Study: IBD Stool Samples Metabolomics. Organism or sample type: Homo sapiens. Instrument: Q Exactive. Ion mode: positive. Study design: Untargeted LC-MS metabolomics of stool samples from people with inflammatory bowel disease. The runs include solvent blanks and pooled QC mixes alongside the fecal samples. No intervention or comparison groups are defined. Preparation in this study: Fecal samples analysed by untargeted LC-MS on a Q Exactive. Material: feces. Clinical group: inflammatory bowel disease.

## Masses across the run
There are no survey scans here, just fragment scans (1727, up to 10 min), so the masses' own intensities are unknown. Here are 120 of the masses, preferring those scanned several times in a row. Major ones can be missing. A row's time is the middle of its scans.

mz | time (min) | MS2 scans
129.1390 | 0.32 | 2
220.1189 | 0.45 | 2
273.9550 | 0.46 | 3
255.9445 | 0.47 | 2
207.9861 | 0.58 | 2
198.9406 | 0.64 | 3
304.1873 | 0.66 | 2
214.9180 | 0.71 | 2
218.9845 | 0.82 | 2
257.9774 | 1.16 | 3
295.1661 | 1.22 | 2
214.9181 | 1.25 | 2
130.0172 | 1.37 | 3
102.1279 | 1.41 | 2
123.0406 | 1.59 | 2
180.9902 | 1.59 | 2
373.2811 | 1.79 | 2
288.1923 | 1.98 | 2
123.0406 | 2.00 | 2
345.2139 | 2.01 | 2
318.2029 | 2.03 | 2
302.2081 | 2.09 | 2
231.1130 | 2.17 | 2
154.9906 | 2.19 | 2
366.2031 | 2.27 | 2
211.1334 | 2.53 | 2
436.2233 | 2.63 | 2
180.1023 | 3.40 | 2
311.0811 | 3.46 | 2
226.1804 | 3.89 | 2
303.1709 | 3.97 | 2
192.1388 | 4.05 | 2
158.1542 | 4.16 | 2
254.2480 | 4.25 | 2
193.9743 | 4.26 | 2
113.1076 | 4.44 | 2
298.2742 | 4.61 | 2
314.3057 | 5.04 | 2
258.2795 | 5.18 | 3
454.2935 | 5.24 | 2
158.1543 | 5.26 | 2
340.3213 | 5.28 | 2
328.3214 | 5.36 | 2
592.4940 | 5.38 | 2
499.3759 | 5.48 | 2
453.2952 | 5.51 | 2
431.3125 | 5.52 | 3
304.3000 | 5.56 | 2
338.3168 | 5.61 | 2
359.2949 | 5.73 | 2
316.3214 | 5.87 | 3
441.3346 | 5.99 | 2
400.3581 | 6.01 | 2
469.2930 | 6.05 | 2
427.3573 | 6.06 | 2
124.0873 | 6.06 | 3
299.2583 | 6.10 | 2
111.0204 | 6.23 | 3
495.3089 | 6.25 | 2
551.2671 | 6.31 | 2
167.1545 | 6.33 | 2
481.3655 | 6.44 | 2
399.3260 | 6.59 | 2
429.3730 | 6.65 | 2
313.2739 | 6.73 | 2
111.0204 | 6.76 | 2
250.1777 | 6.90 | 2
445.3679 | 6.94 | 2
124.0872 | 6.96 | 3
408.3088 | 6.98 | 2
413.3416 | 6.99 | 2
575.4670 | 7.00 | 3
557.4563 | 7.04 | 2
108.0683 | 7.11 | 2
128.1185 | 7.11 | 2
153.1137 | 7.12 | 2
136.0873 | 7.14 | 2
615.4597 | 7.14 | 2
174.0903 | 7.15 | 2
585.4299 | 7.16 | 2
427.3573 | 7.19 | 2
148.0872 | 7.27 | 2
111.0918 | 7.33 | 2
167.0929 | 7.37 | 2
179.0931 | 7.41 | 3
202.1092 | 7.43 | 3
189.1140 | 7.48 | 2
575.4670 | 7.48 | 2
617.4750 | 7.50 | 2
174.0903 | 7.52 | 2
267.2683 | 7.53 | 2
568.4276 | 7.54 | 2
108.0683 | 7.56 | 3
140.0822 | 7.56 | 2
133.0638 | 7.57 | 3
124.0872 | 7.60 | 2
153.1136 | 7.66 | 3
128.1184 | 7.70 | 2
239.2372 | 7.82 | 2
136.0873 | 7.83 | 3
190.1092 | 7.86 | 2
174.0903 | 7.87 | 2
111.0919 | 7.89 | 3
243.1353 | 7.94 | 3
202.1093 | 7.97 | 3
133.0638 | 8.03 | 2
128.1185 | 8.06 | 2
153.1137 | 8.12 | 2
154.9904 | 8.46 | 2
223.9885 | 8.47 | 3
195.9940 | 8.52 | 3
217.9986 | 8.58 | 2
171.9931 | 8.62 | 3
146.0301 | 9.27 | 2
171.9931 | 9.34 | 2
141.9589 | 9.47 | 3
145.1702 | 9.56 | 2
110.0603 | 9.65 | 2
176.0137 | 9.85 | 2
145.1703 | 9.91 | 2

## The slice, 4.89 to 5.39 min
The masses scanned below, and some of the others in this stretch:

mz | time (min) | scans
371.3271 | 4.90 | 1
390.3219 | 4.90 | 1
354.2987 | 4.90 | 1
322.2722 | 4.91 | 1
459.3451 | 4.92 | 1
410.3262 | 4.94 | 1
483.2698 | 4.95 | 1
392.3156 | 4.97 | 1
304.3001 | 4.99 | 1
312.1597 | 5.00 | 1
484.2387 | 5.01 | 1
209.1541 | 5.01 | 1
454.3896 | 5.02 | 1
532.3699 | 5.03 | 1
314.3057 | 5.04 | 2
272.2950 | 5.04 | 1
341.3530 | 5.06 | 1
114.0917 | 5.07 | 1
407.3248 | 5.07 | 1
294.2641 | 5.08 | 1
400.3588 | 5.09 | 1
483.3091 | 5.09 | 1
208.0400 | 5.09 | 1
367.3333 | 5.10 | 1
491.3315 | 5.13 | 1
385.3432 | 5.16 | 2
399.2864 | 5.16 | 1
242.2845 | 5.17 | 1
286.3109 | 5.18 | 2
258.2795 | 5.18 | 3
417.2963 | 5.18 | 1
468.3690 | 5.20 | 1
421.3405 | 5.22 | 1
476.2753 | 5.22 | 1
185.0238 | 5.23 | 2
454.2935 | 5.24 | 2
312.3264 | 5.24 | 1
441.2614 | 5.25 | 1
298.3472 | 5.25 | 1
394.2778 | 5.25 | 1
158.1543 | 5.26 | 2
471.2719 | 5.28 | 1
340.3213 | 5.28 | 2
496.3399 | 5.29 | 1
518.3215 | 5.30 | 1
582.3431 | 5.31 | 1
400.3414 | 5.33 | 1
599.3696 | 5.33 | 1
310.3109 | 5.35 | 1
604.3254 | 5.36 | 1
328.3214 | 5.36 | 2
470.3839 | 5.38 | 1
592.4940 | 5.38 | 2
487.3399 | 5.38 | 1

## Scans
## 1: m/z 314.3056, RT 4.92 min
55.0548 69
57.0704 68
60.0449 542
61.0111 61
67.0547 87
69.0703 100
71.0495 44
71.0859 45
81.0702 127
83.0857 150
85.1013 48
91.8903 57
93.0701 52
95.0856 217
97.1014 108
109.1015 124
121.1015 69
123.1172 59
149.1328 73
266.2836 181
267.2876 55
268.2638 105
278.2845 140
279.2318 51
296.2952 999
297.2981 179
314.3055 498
C19H40NO2+; most likely C19H39NO2 as [M+H]+. No structure assigned.
Peak assignments: 314.3055 = C19H40NO2+ precursor; 296.2952 = C19H38NO+; 278.2845 = C19H36N+; 268.2638 = C17H34NO+; 149.1328 = C11H17+; 123.1172 = C9H15+; 121.1015 = C9H13+; 109.1015 = C8H13+; 97.1014 = C7H13+; 95.0856 = C7H11+; 93.0701 = C7H9+; 85.1013 = C6H13+; 83.0857 = C6H11+; 81.0702 = C6H9+; 71.0859 = C5H11+; 71.0495 = C4H7O+; 69.0703 = C5H9+; 67.0547 = C5H7+; 60.0449 = C2H6NO+; 57.0704 = C4H9+; 55.0548 = C4H7+

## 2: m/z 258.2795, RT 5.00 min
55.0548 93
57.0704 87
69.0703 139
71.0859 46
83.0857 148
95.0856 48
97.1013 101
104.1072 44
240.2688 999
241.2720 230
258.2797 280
C16H36NO+; most likely C16H35NO as [M+H]+. No structure assigned.
Peak assignments: 258.2797 = C16H36NO+ precursor; 240.2688 = C16H34N+; 104.1072 = C5H14NO+; 97.1013 = C7H13+; 95.0856 = C7H11+; 83.0857 = C6H11+; 71.0859 = C5H11+; 69.0703 = C5H9+; 57.0704 = C4H9+; 55.0548 = C4H7+
Ranked candidates for C16H35NO [M+H]+: 1-aminohexadecan-2-ol, CCCCCCCCCCCCCCC(O)CN: 0.22; CCCCCCCCCCCCC(O)CCCN (in silico): 0.03; none of these: 0.75

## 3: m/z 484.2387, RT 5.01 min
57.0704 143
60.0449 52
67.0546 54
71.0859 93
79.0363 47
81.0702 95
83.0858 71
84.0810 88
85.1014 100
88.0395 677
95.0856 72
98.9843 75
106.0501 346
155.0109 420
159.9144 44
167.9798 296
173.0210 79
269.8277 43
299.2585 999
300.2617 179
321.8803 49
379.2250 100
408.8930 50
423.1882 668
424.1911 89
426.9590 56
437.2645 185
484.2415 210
Low-mass fragments fit 106.0501 C3H8NO3+, 95.0856 C7H11+, 88.0395 C3H6NO2+, 85.1014 C6H13+, 84.0810 C5H10N+, 83.0858 C6H11+, 81.0702 C6H9+, 71.0859 C5H11+, 67.0546 C5H7+, 60.0449 C2H6NO+, 57.0704 C4H9+.

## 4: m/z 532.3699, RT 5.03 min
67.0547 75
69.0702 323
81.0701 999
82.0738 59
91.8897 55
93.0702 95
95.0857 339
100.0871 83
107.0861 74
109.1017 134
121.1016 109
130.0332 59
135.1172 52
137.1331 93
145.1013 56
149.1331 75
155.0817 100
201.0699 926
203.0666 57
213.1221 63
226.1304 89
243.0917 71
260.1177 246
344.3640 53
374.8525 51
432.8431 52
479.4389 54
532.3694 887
C29H50N5O2S+; most likely C29H49N5O2S as [M+H]+. No structure assigned.
Peak assignments: 532.3694 = C29H50N5O2S+ precursor; 260.1177 = C9H18N5O2S+; 226.1304 = C9H16N5O2+; 155.0817 = C7H11N2O2+; 149.1331 = C11H17+; 145.1013 = C11H13+; 137.1331 = C10H17+; 135.1172 = C10H15+; 130.0332 = C5H8NOS+; 121.1016 = C9H13+; 109.1017 = C8H13+; 107.0861 = C8H11+; 100.0871 = C4H10N3+; 95.0857 = C7H11+; 93.0702 = C7H9+; 81.0701 = C6H9+; 69.0702 = C5H9+; 67.0547 = C5H7+
Ranked candidates for C29H49N5O2S [M+H]+: CC(C)=CCCC(C)=CCCC(C)=CCCC(C)=CCSCC1NC(=O)C(CCCN=C(N)N)NC1=O (in silico): 0.10; none of these: 0.90

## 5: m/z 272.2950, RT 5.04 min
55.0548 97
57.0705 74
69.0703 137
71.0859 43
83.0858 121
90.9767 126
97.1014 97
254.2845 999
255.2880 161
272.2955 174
Tentatively the lipid SPB 17:0;O (C17H37NO, [M+H]+).
Peak assignments: 272.2955 = C17H38NO+ precursor; 254.2845 = C17H36N+; 97.1014 = C7H13+; 83.0858 = C6H11+; 71.0859 = C5H11+; 69.0703 = C5H9+; 57.0705 = C4H9+; 55.0548 = C4H7+

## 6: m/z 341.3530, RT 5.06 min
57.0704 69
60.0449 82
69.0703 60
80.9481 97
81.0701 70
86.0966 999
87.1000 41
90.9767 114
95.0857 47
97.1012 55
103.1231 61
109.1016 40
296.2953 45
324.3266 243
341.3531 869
C21H45N2O+; most likely C21H44N2O as [M+H]+. No structure assigned. Class: Fatty Acyls.
Peak assignments: 341.3531 = C21H45N2O+ precursor; 324.3266 = C21H42NO+; 296.2953 = C19H38NO+; 109.1016 = C8H13+; 103.1231 = C5H15N2+; 97.1012 = C7H13+; 95.0857 = C7H11+; 86.0966 = C5H12N+; 81.0701 = C6H9+; 69.0703 = C5H9+; 60.0449 = C2H6NO+; 57.0704 = C4H9+
Ranked candidates for C21H44N2O [M+H]+: N-(5-aminopentyl)hexadecanamide, CCCCCCCCCCCCCCCC(=O)NCCCCCN (in silico): 0.11; none of these: 0.89

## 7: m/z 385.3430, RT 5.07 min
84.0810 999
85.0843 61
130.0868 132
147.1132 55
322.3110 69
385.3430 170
C22H45N2O3+; most likely C22H44N2O3 as [M+H]+. No structure assigned.
Peak assignments: 385.3430 = C22H45N2O3+ precursor; 322.3110 = C21H40NO+; 147.1132 = C6H15N2O2+; 130.0868 = C6H12NO2+; 84.0810 = C5H10N+
Ranked candidates for C22H44N2O3 [M+H]+: 2-amino-6-(hexadecanoylamino)hexanoic acid, CCCCCCCCCCCCCCCC(=O)NCCCCC(N)C(=O)O: 0.18; Lys-C16:0, CCCCCCCCCCCCCCCC(=O)NC(CCCCN)C(=O)O: 0.12; none of these: 0.70

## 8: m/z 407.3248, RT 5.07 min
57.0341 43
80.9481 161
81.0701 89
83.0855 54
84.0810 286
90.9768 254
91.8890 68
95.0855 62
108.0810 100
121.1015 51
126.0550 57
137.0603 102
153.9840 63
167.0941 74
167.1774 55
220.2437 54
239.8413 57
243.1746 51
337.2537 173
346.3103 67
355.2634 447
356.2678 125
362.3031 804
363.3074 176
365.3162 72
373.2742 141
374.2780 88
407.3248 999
Appears at about the same time as scan 7, and together they fit one molecule, C22H44N2O3, as [M+H]+ there and [M+Na]+ here. The ion is then C22H44N2NaO3+.

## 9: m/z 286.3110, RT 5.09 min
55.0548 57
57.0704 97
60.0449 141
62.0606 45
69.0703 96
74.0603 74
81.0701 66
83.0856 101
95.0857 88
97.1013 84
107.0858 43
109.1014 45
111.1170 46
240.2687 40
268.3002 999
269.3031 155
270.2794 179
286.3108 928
C18H40NO+; most likely C18H39NO as [M+H]+. No structure assigned.
Peak assignments: 286.3108 = C18H40NO+ precursor; 270.2794 = C17H36NO+; 268.3002 = C18H38N+; 240.2687 = C16H34N+; 111.1170 = C8H15+; 109.1014 = C8H13+; 97.1013 = C7H13+; 95.0857 = C7H11+; 83.0856 = C6H11+; 81.0701 = C6H9+; 74.0603 = C3H8NO+; 69.0703 = C5H9+; 62.0606 = C2H8NO+; 60.0449 = C2H6NO+; 57.0704 = C4H9+; 55.0548 = C4H7+

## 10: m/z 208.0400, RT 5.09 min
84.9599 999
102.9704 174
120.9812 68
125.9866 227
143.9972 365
Probably not a sample metabolite as such: calcium adduct ion, CaC7H10N3O2+.

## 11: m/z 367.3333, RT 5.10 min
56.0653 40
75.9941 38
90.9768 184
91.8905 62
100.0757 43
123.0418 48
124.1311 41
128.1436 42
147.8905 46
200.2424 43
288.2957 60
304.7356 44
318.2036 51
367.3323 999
Low-mass fragments fit 128.1436 C8H18N+, 100.0757 C5H10NO+.

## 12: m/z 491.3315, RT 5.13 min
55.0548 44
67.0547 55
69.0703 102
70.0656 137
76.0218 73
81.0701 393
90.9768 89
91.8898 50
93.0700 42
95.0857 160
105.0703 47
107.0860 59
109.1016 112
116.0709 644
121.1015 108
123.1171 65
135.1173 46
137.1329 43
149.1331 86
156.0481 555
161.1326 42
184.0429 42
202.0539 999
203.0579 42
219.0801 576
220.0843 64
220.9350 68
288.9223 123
Low-mass fragments fit 149.1331 C11H17+, 123.1171 C9H15+, 121.1015 C9H13+, 116.0709 C5H10NO2+, 109.1016 C8H13+, 107.0860 C8H11+, 95.0857 C7H11+, 81.0701 C6H9+, 70.0656 C4H8N+, 69.0703 C5H9+, 67.0547 C5H7+.

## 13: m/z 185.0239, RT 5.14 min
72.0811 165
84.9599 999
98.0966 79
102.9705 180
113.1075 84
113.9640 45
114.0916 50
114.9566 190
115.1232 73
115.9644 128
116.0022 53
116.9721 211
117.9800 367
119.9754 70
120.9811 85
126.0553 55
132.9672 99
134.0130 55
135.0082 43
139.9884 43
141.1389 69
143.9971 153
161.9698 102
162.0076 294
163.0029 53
Likely inorganic or metal-containing ion.

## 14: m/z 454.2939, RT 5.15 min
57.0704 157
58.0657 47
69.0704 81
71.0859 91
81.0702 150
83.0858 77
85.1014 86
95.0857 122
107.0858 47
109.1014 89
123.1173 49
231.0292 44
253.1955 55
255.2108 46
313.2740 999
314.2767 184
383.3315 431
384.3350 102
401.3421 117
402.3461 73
LPE 16:0, C21H44NO7P, [M+H]+; lysophosphatidylethanolamine by its class-specific fragments.
Peak assignments: 313.2740 = C19H37O3+; 255.2108 = C19H27+; 123.1173 = C9H15+; 109.1014 = C8H13+; 107.0858 = C8H11+; 95.0857 = C7H11+; 85.1014 = C6H13+; 83.0858 = C6H11+; 81.0702 = C6H9+; 71.0859 = C5H11+; 69.0704 = C5H9+; 58.0657 = C3H8N+; 57.0704 = C4H9+

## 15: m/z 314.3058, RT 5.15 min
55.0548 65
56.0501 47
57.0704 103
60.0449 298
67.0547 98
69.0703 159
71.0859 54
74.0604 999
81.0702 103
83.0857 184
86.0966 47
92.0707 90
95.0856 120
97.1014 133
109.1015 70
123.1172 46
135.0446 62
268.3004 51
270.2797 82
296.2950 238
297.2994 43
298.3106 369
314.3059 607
The ion is C19H40NO2+.
Peak assignments: 314.3059 = C19H40NO2+ precursor; 296.2950 = C19H38NO+; 270.2797 = C17H36NO+; 268.3004 = C18H38N+; 123.1172 = C9H15+; 109.1015 = C8H13+; 97.1014 = C7H13+; 95.0856 = C7H11+; 92.0707 = C3H10NO2+; 86.0966 = C5H12N+; 83.0857 = C6H11+; 81.0702 = C6H9+; 74.0604 = C3H8NO+; 71.0859 = C5H11+; 69.0703 = C5H9+; 67.0547 = C5H7+; 60.0449 = C2H6NO+; 57.0704 = C4H9+; 56.0501 = C3H6N+; 55.0548 = C4H7+

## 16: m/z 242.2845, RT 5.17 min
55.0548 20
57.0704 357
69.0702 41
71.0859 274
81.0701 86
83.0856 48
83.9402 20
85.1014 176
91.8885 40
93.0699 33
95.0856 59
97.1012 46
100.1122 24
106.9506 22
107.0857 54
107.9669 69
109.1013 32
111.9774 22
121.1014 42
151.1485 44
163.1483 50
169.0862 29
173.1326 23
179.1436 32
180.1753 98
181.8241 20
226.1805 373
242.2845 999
The ion is C16H36N+.
Peak assignments: 242.2845 = C16H36N+ precursor; 100.1122 = C6H14N+; 97.1012 = C7H13+; 85.1014 = C6H13+; 83.0856 = C6H11+; 71.0859 = C5H11+; 69.0702 = C5H9+; 57.0704 = C4H9+; 55.0548 = C4H7+

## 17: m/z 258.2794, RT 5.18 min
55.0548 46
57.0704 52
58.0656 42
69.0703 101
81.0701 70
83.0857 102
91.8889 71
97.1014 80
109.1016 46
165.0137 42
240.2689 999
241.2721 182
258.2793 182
C16H36NO+; most likely C16H35NO as [M+H]+. No structure assigned.
Peak assignments: 258.2793 = C16H36NO+ precursor; 240.2689 = C16H34N+; 109.1016 = C8H13+; 97.1014 = C7H13+; 83.0857 = C6H11+; 81.0701 = C6H9+; 69.0703 = C5H9+; 58.0656 = C3H8N+; 57.0704 = C4H9+; 55.0548 = C4H7+
Ranked candidates for C16H35NO [M+H]+: 1-aminohexadecan-2-ol, CCCCCCCCCCCCCCC(O)CN: 0.22; CCCCCCCCCCCCC(O)CCCN (in silico): 0.03; none of these: 0.75

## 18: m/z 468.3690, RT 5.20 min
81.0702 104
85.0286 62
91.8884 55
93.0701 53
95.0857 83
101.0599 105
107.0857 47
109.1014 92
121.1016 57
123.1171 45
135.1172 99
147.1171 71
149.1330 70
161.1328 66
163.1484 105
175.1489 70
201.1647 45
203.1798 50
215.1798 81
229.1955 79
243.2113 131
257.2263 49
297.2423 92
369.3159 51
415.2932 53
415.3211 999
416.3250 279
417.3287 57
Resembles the [M+NH4]+ spectrum of ChenoDeoxyCholic acid (CC(CCC(=O)O)C1CCC2C3C(O)CC4CC(O)CCC4(C)C3CCC12C, m/z 410.3265); the precursor differs by +C3H6O. (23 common, 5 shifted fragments) Formula C27H46O5, [M+NH4]+. The formula is firmer than the structure.
Peak assignments: 415.3211 = C27H43O3+; 243.2113 = C18H27+; 229.1955 = C17H25+; 215.1798 = C16H23+; 201.1647 = C15H21+; 175.1489 = C13H19+; 163.1484 = C12H19+; 161.1328 = C12H17+; 149.1330 = C11H17+; 147.1171 = C11H15+; 135.1172 = C10H15+; 123.1171 = C9H15+; 121.1016 = C9H13+; 109.1014 = C8H13+; 107.0857 = C8H11+; 101.0599 = C5H9O2+; 95.0857 = C7H11+; 93.0701 = C7H9+; 81.0702 = C6H9+

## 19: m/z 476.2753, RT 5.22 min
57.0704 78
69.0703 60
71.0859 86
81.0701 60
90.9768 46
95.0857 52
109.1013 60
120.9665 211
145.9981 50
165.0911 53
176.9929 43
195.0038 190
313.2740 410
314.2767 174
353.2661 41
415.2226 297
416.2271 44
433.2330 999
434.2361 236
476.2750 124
Appears at about the same time as scan 14, and together they fit one molecule, C21H44NO7P, as [M+H]+ there and [M+Na]+ here. [M+Na]+ of C21H44NO7P. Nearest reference: LPE 16:0; the fit is partial.
Peak assignments: 476.2750 = C21H44NNaO7P+ precursor; 433.2330 = C19H39NaO7P+; 415.2226 = C19H37NaO6P+; 353.2661 = C19H38NaO4+; 313.2740 = C19H37O3+; 195.0038 = C3H9NaO6P+; 176.9929 = C3H7NaO5P+; 145.9981 = C2H6NNaO3P+; 109.1013 = C8H13+; 95.0857 = C7H11+; 81.0701 = C6H9+; 71.0859 = C5H11+; 69.0703 = C5H9+; 57.0704 = C4H9+

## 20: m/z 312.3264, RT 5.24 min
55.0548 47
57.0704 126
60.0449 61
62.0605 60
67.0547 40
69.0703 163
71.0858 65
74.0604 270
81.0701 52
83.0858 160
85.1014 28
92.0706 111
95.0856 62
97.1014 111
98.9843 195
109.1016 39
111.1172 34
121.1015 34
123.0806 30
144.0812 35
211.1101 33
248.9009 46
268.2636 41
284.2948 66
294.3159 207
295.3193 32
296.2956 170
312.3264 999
Tentative composition C20H42NO+.
Peak assignments: 312.3264 = C20H42NO+ precursor; 296.2956 = C19H38NO+; 294.3159 = C20H40N+; 284.2948 = C18H38NO+; 268.2636 = C17H34NO+; 121.1015 = C9H13+; 111.1172 = C8H15+; 109.1016 = C8H13+; 97.1014 = C7H13+; 95.0856 = C7H11+; 85.1014 = C6H13+; 83.0858 = C6H11+; 81.0701 = C6H9+; 74.0604 = C3H8NO+; 71.0858 = C5H11+; 69.0703 = C5H9+; 67.0547 = C5H7+; 62.0605 = C2H8NO+; 60.0449 = C2H6NO+; 57.0704 = C4H9+; 55.0548 = C4H7+

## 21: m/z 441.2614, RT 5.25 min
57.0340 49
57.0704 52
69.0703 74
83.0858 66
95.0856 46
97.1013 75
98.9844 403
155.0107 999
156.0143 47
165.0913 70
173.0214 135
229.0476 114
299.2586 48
Tentatively the lipid LPG O-14:1 (C20H41O8P, [M+H]+).
Peak assignments: 299.2586 = C18H35O3+; 229.0476 = C6H14O7P+; 173.0214 = C3H10O6P+; 165.0913 = C10H13O2+; 155.0107 = C3H8O5P+; 98.9844 = H4O4P+; 97.1013 = C7H13+; 95.0856 = C7H11+; 83.0858 = C6H11+; 69.0703 = C5H9+; 57.0704 = C4H9+; 57.0340 = C3H5O+

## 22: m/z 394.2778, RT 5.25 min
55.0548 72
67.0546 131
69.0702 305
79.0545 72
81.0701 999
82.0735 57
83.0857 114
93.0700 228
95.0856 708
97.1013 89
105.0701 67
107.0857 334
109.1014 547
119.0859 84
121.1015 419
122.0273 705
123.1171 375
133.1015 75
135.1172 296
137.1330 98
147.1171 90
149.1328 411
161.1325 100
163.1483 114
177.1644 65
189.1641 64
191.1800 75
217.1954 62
Tentatively S-geranylgeranyl-cysteine, CC(C)=CCCC(C)=CCCC(C)=CCCC(C)=CCSCC(N)C(=O)O (C23H39NO2S, [M+H]+).
Peak assignments: 217.1954 = C16H25+; 191.1800 = C14H23+; 189.1641 = C14H21+; 177.1644 = C13H21+; 163.1483 = C12H19+; 161.1325 = C12H17+; 149.1328 = C11H17+; 147.1171 = C11H15+; 137.1330 = C10H17+; 135.1172 = C10H15+; 133.1015 = C10H13+; 123.1171 = C9H15+; 122.0273 = C3H8NO2S+; 121.1015 = C9H13+; 119.0859 = C9H11+; 109.1014 = C8H13+; 107.0857 = C8H11+; 105.0701 = C8H9+; 97.1013 = C7H13+; 95.0856 = C7H11+; 93.0700 = C7H9+; 83.0857 = C6H11+; 81.0701 = C6H9+; 79.0545 = C6H7+; 69.0702 = C5H9+; 67.0546 = C5H7+; 55.0548 = C4H7+
Ranked candidates for C23H39NO2S [M+H]+: S-geranylgeranyl-cysteine, CC(C)=CCCC(C)=CCCC(C)=CCCC(C)=CCSCC(N)C(=O)O: 0.59; CC(C)=CCCC(C)=CCC(C=C(C)CCC=C(C)C)SCC(N)C(=O)O: 0.06; CC(C)=CCCC(C)=CCCC(C)=CCCC(C)=CCNC(CS)C(=O)O: 0.05; CC(C)=CCCC(C)=CCCC(C)=CCCC(C)=CCOC(=O)C(N)CS: 0.03; none of these: 0.27

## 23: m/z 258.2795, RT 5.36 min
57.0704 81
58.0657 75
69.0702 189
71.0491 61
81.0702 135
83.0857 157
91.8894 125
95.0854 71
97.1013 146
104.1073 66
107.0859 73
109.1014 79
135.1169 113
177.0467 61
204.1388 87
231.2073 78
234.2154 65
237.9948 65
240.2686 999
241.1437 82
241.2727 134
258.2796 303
C16H36NO+; most likely C16H35NO as [M+H]+. No structure assigned.
Peak assignments: 258.2796 = C16H36NO+ precursor; 240.2686 = C16H34N+; 109.1014 = C8H13+; 104.1073 = C5H14NO+; 97.1013 = C7H13+; 95.0854 = C7H11+; 83.0857 = C6H11+; 81.0702 = C6H9+; 71.0491 = C4H7O+; 69.0702 = C5H9+; 58.0657 = C3H8N+; 57.0704 = C4H9+
Ranked candidates for C16H35NO [M+H]+: 1-aminohexadecan-2-ol, CCCCCCCCCCCCCCC(O)CN: 0.22; CCCCCCCCCCCCC(O)CCCN (in silico): 0.03; none of these: 0.75

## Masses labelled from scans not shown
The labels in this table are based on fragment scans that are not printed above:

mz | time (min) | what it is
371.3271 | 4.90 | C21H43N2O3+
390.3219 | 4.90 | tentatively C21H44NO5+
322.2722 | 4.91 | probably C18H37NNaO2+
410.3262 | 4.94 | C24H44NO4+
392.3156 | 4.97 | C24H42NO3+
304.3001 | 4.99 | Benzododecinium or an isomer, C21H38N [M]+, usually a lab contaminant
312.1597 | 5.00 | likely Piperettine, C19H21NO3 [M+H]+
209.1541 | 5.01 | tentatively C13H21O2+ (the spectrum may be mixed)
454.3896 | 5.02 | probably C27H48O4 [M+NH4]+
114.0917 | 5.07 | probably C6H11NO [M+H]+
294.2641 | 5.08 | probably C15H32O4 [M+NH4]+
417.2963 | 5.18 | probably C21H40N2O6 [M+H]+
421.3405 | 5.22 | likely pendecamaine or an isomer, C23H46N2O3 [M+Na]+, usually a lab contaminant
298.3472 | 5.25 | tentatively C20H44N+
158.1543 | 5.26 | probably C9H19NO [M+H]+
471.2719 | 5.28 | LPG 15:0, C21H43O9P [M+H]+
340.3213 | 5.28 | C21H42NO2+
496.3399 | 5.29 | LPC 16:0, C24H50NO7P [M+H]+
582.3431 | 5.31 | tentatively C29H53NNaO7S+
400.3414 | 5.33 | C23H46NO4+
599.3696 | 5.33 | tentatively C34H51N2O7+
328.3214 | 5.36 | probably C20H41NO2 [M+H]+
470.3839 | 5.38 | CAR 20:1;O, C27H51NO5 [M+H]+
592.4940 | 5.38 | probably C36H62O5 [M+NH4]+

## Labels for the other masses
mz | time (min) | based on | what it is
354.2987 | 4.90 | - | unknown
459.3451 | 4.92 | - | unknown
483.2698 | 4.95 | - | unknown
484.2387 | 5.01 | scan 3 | unknown
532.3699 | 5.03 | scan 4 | probably C29H49N5O2S [M+H]+
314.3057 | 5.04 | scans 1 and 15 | probably C19H39NO2 [M+H]+
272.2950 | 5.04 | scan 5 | tentatively SPB 17:0;O, C17H37NO [M+H]+
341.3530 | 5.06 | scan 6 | probably C21H44N2O [M+H]+
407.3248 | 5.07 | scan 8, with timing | probably [M+Na]+ of the molecule that gives 385.3432 (C22H44N2O3)
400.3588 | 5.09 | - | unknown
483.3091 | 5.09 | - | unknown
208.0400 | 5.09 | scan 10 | probably a calcium adduct ion
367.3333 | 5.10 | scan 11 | unknown
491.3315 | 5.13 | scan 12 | unknown
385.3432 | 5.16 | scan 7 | probably C22H44N2O3 [M+H]+
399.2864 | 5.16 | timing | probably [M+H-H2O]+ of the molecule that gives 417.2963 (C21H40N2O6)
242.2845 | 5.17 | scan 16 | C16H36N+
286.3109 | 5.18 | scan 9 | probably C18H39NO [M+H]+
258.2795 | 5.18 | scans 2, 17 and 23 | probably C16H35NO [M+H]+
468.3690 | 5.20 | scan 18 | probably C27H46O5 [M+NH4]+
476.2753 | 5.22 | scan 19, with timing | probably [M+Na]+ of the molecule that gives 454.2935 (LPE 16:0)
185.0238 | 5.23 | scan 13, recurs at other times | probably an inorganic or metal-containing ion (perhaps background, or a peak's tail)
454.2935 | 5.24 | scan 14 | LPE 16:0, C21H44NO7P [M+H]+
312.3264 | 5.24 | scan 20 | tentatively C20H42NO+
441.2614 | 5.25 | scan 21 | tentatively LPG O-14:1, C20H41O8P [M+H]+
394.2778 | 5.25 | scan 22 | tentatively S-geranylgeranyl-cysteine, C23H39NO2S [M+H]+
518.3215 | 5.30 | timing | probably [M+Na]+ of the molecule that gives 496.3399 (LPC 16:0)
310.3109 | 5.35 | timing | probably [M+H-H2O]+ of the molecule that gives 328.3214 (C20H41NO2)
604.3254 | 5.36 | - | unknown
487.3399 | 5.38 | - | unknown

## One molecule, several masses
- At 5.16 min, 2 masses probably come from one molecule, C22H44N2O3: 385.3432 [M+H]+ and 407.3248 [M+Na]+.
- At 5.18 min, 2 masses probably come from one molecule, C21H40N2O6: 417.2963 [M+H]+ and 399.2864 [M+H-H2O]+.
- At 5.24 min, 2 masses probably come from one molecule, LPE 16:0 (C21H44NO7P): 454.2935 [M+H]+ and 476.2753 [M+Na]+.
- At 5.29 min, 2 masses probably come from one molecule, LPC 16:0 (C24H50NO7P): 496.3399 [M+H]+ and 518.3215 [M+Na]+.
- At 5.36 min, 2 masses probably come from one molecule, C20H41NO2: 328.3214 [M+H]+ and 310.3109 [M+H-H2O]+.